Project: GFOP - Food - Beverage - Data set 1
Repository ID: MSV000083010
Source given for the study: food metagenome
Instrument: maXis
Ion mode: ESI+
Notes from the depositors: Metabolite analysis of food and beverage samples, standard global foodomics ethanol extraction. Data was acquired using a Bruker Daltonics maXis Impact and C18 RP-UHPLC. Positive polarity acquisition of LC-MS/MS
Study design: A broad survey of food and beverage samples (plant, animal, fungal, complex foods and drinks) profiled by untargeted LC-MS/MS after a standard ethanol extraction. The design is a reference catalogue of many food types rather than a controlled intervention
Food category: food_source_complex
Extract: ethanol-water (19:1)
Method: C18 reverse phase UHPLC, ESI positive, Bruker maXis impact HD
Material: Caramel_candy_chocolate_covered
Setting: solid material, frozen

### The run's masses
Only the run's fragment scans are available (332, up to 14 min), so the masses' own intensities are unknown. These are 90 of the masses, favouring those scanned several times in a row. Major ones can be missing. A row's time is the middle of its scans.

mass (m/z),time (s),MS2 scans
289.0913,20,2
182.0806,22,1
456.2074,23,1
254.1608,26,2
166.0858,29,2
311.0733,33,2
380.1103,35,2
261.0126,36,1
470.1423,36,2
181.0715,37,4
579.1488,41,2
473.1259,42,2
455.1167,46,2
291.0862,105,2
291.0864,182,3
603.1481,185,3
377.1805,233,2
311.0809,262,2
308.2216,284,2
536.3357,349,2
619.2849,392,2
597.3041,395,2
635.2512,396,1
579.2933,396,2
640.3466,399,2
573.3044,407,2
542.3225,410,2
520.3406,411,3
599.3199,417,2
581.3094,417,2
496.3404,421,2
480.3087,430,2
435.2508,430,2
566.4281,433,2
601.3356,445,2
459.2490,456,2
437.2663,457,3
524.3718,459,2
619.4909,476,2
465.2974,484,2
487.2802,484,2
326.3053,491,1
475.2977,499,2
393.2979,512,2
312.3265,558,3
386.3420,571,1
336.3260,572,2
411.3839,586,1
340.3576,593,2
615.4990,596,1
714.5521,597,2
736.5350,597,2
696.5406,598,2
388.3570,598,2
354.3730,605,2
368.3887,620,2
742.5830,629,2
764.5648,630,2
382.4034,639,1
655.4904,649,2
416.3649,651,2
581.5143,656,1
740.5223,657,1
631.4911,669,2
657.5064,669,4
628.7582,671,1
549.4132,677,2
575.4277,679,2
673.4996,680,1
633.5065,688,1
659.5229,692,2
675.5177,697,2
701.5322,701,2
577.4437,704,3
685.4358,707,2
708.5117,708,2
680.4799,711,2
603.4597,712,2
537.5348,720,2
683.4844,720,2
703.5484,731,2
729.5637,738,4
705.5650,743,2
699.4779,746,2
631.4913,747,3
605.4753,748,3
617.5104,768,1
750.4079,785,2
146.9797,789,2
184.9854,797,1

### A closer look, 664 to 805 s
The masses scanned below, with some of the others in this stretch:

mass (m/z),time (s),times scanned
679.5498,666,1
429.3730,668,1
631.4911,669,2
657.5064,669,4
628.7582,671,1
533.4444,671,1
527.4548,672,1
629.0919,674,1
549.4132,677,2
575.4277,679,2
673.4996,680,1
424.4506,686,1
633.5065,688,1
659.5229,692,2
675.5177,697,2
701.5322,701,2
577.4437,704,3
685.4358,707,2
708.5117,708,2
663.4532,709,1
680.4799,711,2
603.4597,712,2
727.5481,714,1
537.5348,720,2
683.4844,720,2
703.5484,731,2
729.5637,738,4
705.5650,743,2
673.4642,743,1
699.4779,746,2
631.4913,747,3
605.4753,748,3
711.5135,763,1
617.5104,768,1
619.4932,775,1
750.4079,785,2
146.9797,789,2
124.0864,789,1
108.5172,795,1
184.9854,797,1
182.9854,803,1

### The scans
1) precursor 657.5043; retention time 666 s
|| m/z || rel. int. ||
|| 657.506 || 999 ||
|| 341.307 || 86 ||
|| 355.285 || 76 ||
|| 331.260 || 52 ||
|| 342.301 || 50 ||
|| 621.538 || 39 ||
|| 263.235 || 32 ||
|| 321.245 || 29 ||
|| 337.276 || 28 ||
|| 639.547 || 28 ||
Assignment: Assigned product ions: 331.260 C20H36NaO2+, 263.235 C18H31O+. Tentative composition C39H70NaO6+.

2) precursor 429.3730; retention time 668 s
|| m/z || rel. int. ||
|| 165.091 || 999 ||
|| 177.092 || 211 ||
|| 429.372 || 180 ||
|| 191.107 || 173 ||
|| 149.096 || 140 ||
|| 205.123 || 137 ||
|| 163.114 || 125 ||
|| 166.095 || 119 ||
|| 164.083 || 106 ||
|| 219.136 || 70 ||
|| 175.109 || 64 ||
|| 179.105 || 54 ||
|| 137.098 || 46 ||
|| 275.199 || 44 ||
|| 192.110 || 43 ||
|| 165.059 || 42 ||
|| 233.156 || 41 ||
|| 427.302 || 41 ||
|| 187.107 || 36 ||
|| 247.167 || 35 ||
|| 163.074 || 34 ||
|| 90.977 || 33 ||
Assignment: Composition C29H49O2+; not identified further. Estimated probability 0.94. Likely class: Prenol lipids. This scan alone may not settle the call.

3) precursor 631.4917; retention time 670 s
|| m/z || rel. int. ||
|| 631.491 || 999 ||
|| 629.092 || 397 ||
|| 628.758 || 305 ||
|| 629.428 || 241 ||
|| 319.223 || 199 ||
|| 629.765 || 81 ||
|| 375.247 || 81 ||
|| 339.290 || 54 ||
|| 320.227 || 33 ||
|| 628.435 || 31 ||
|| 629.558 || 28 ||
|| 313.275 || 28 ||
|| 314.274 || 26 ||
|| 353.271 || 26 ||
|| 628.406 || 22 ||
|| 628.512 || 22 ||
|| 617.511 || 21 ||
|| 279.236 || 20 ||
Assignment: Tentative composition C37H68NaO6+.

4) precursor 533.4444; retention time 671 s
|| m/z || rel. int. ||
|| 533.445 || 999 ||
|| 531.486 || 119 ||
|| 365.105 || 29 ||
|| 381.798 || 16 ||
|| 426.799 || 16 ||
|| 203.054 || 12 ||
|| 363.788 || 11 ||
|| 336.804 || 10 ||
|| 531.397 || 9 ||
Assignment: Composition C34H58N2NaO+; not identified further. Another ion of the same compound would help confirm this.

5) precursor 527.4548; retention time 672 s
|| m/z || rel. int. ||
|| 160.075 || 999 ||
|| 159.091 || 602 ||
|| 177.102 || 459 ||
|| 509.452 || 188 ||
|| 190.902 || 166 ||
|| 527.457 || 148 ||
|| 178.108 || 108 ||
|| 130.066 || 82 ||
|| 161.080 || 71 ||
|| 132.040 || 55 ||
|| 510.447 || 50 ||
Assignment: Fragment formulas: 177.102 C10H13N2O+, 160.075 C10H10NO+, 159.091 C10H11N2+. Likely N-lignoceroyl-5-hydroxytryptamide, CCCCCCCCCCCCCCCCCCCCCCCC(=O)NCCc1c[nH]c2ccc(O)cc12 or a close isomer (C34H58N2O2, [M+H]+). Estimated probability 0.79. Likely class: Indoles and derivatives.

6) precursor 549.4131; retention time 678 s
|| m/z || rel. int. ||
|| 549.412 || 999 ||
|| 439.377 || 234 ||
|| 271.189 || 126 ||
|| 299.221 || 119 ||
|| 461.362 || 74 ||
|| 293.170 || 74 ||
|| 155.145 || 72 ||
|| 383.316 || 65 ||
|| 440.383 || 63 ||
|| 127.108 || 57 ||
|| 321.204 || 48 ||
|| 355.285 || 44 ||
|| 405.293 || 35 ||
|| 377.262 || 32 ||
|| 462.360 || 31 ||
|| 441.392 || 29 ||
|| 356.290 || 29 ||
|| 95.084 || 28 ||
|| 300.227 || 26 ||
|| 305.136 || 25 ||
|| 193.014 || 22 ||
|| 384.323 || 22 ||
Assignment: Fragments: 461.362 C29H49O4+, 439.377 C27H51O4+, 383.316 C23H43O4+, 321.204 C17H30NaO4+, 299.221 C17H31O4+, 271.189 C15H27O4+. Tentative composition C31H58NaO6+.

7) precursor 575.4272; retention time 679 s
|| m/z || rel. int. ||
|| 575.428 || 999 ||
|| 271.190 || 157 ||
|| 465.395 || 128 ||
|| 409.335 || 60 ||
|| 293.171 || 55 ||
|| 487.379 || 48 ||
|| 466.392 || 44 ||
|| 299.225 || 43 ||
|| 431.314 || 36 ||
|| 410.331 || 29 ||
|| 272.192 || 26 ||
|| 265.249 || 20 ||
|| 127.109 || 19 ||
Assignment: Tentative composition C33H60NaO6+. This scan alone may not settle the call.

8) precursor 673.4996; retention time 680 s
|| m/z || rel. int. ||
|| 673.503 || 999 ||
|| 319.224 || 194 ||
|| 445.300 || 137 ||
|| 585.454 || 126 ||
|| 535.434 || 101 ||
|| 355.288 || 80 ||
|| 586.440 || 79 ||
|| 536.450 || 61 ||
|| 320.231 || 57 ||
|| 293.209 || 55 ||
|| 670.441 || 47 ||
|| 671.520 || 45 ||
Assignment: Tentative composition C39H70NaO7+. This scan alone may not settle the call.

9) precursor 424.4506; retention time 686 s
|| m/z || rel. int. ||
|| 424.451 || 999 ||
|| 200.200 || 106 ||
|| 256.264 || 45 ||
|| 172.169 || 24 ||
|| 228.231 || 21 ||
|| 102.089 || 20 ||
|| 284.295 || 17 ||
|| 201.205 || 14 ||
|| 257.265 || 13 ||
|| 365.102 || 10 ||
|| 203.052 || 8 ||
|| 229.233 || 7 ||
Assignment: Tentatively N-hexadecyldodecanamide, CCCCCCCCCCCCCCCCNC(=O)CCCCCCCCCCC or a related isomer (C28H57NO, [M+H]+). This scan alone may not settle the call. Estimated probability 0.50.
Possible structures for C28H57NO [M+H]+ (probability):
- N-hexadecyldodecanamide, CCCCCCCCCCCCCCCCNC(=O)CCCCCCCCCCC, p=0.32
- N-dodecylhexadecanamide, CCCCCCCCCCCCCCCC(=O)NCCCCCCCCCCCC, p=0.21
- N-tetradecyltetradecanamide, CCCCCCCCCCCCCCNC(=O)CCCCCCCCCCCCC, p=0.15
- other, p=0.32

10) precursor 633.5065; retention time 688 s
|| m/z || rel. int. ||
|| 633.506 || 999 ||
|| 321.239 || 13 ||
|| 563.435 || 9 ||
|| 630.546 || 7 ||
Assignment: Tentative composition C37H70NaO6+.

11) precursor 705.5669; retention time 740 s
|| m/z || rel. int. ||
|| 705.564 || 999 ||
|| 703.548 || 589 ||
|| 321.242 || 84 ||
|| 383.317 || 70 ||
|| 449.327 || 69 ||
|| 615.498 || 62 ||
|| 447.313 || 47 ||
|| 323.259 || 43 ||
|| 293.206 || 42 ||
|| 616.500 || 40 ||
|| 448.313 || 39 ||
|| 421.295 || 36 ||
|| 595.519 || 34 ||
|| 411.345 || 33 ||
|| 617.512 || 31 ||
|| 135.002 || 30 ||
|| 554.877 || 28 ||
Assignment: Tentative composition C41H78NaO7+. This scan alone may not settle the call.

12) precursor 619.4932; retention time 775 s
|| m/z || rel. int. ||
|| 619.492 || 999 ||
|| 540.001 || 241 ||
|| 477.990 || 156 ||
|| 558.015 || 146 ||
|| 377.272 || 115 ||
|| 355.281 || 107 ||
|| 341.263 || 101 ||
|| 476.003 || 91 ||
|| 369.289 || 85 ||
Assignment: Tentative composition C36H68NaO6+. This scan alone may not settle the call.

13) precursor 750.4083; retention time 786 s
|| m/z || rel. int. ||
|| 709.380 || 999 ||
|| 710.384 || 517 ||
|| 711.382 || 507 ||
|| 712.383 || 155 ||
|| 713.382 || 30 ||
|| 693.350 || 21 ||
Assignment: Candidate ion formulas, none certain: C39H60NO13+ 0.09.

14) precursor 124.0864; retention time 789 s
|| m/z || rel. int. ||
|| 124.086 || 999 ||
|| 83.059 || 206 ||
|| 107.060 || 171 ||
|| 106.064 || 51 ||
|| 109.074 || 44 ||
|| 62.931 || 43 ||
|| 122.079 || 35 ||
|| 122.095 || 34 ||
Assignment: Neutral losses: NH3 to 107.060. Composition C6H10N3+; not identified further. This scan alone may not settle the call. Estimated probability 0.98.

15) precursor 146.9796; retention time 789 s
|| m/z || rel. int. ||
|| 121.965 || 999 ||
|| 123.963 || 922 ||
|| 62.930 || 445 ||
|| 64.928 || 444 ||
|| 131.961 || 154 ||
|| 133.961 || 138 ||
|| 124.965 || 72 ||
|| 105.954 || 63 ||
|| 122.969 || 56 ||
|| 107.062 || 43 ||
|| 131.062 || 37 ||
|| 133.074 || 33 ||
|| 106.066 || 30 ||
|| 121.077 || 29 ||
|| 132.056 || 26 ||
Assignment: Reads as inorganic or metal-containing ion. Estimated probability 0.80.

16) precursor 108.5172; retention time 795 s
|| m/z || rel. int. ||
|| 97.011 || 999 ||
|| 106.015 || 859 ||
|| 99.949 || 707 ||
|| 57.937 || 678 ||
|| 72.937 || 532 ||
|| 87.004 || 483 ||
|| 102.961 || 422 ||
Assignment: Reads as inorganic or metal-containing ion. This scan alone may not settle the call. Estimated probability 0.78.

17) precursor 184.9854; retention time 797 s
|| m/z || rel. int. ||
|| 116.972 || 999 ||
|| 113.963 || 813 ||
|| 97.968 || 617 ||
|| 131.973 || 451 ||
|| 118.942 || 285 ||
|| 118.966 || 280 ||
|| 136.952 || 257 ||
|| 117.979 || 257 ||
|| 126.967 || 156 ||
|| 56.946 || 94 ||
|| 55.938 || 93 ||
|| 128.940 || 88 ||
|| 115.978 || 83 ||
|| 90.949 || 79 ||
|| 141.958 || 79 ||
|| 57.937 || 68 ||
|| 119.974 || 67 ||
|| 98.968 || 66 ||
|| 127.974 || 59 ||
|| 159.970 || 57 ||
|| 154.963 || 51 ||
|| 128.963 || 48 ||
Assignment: Reads as inorganic or metal-containing ion. This scan alone may not settle the call. Estimated probability 0.78.

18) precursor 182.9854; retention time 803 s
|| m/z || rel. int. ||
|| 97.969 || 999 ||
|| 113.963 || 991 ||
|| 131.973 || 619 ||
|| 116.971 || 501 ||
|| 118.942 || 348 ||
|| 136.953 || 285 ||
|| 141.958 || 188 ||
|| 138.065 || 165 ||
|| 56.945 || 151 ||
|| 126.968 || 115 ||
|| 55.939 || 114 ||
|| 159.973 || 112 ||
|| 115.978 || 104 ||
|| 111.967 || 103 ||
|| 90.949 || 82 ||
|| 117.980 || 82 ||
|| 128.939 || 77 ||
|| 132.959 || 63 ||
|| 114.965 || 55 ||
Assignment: Reads as inorganic or metal-containing ion. Estimated probability 0.80.

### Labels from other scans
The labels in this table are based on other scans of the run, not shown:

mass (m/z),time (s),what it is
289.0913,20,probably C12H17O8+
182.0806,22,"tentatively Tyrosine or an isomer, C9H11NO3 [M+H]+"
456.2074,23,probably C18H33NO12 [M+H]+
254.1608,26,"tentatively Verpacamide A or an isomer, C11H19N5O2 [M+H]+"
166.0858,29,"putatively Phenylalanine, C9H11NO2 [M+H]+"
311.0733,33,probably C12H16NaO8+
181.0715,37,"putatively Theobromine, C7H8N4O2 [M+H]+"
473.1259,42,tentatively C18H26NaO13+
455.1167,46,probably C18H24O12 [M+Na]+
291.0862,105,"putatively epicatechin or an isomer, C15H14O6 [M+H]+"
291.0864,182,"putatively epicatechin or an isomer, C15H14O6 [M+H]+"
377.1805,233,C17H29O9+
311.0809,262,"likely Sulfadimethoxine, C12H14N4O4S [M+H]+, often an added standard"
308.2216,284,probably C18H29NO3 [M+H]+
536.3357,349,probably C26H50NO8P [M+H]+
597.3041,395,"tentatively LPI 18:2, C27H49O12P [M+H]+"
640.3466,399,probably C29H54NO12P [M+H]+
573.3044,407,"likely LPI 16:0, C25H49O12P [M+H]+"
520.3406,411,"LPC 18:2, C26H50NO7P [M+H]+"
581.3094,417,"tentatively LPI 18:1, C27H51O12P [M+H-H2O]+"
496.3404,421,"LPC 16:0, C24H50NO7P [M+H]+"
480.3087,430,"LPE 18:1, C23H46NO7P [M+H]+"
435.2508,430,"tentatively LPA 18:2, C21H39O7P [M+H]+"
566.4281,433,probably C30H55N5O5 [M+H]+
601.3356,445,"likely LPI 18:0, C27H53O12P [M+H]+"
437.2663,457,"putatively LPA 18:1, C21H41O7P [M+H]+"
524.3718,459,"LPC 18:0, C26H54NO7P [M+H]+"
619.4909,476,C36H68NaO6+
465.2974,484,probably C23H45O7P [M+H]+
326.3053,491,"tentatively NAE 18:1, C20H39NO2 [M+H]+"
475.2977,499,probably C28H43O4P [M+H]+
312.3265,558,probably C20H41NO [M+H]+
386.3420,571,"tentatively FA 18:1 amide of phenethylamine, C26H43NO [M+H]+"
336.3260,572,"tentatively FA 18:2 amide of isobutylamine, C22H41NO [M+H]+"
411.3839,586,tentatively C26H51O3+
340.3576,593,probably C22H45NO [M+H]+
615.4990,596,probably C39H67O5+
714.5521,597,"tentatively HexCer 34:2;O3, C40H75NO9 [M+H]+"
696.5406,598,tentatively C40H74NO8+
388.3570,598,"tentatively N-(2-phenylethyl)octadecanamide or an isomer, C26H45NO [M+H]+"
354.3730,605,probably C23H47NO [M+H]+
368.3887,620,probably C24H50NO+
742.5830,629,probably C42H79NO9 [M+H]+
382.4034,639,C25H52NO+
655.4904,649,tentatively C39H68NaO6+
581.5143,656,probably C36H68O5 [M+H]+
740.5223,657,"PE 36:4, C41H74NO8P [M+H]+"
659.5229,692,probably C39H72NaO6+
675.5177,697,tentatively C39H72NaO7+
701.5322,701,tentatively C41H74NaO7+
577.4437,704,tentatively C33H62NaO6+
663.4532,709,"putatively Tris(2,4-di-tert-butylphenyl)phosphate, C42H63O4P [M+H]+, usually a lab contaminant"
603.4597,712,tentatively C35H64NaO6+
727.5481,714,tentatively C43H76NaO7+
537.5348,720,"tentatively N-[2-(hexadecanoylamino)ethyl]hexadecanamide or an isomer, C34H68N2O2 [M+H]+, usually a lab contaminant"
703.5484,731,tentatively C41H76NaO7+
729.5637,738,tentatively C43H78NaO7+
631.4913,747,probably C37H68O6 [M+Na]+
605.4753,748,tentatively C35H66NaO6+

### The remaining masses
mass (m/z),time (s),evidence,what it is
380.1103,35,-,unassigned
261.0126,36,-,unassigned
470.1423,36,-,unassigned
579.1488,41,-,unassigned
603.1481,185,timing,probably [2M+Na]+ of the molecule that gives 291.0864 (putatively epicatechin or an isomer)
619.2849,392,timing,probably [M+Na]+ of the molecule that gives 597.3041 (tentatively LPI 18:2)
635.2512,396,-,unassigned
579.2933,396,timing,probably [M+H-H2O]+ of the molecule that gives 597.3041 (tentatively LPI 18:2)
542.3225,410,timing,probably [M+Na]+ of the molecule that gives 520.3406 (LPC 18:2)
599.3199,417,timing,probably [M+H]+ of the molecule that gives 581.3094 (tentatively LPI 18:1)
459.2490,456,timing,probably [M+Na]+ of the molecule that gives 437.2663 (putatively LPA 18:1)
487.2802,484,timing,probably [M+Na]+ of the molecule that gives 465.2974 (C23H45O7P)
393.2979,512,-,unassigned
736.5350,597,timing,probably [M+Na]+ of the molecule that gives 714.5521 (tentatively HexCer 34:2;O3)
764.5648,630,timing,probably [M+Na]+ of the molecule that gives 742.5830 (C42H79NO9)
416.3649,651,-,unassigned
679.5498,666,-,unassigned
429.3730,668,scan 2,probably C29H49O2+
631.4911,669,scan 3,tentatively C37H68NaO6+
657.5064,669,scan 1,tentatively C39H70NaO6+
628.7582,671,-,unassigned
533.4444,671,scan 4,probably C34H58N2NaO+
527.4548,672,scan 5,"likely N-lignoceroyl-5-hydroxytryptamide or an isomer, C34H58N2O2 [M+H]+"
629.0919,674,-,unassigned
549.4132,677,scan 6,tentatively C31H58NaO6+
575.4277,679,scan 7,tentatively C33H60NaO6+
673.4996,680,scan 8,tentatively C39H70NaO7+
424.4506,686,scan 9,"tentatively N-hexadecyldodecanamide or an isomer, C28H57NO [M+H]+"
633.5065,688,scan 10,tentatively C37H70NaO6+
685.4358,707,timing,"probably [M+Na]+ of the molecule that gives 663.4532 (putatively Tris(2,4-di-tert-butylphenyl)phosphate), usually a lab contaminant"
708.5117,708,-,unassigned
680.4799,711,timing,"probably [M+NH4]+ of the molecule that gives 663.4532 (putatively Tris(2,4-di-tert-butylphenyl)phosphate), usually a lab contaminant"
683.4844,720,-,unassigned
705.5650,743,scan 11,tentatively C41H78NaO7+
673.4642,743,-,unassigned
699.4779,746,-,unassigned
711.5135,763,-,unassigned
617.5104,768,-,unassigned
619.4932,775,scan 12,tentatively C36H68NaO6+
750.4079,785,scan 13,unassigned
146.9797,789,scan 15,probably an inorganic or metal-containing ion
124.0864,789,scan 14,probably C6H10N3+
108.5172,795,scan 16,probably an inorganic or metal-containing ion
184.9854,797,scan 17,probably an inorganic or metal-containing ion
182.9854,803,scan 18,probably an inorganic or metal-containing ion

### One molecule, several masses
- At 182 s, 2 masses probably come from one molecule, putatively epicatechin or an isomer (C15H14O6): 291.0864 [M+H]+ and 603.1481 [2M+Na]+.
- At 395 s, 3 masses probably come from one molecule, tentatively LPI 18:2 (C27H49O12P): 597.3041 [M+H]+, 619.2849 [M+Na]+ and 579.2933 [M+H-H2O]+.
- At 411 s, 2 masses probably come from one molecule, LPC 18:2 (C26H50NO7P): 520.3406 [M+H]+ and 542.3225 [M+Na]+.
- At 417 s, 2 masses probably come from one molecule, tentatively LPI 18:1 (C27H51O12P): 581.3094 [M+H-H2O]+ and 599.3199 [M+H]+.
- At 457 s, 2 masses probably come from one molecule, putatively LPA 18:1 (C21H41O7P): 437.2663 [M+H]+ and 459.2490 [M+Na]+.
- At 484 s, 2 masses probably come from one molecule, C23H45O7P: 465.2974 [M+H]+ and 487.2802 [M+Na]+.
- At 597 s, 2 masses probably come from one molecule, tentatively HexCer 34:2;O3 (C40H75NO9): 714.5521 [M+H]+ and 736.5350 [M+Na]+.
- At 629 s, 2 masses probably come from one molecule, C42H79NO9: 742.5830 [M+H]+ and 764.5648 [M+Na]+.
- At 709 s, 3 masses probably come from one molecule, putatively Tris(2,4-di-tert-butylphenyl)phosphate (C42H63O4P), usually a lab contaminant: 663.4532 [M+H]+, 685.4358 [M+Na]+ and 680.4799 [M+NH4]+.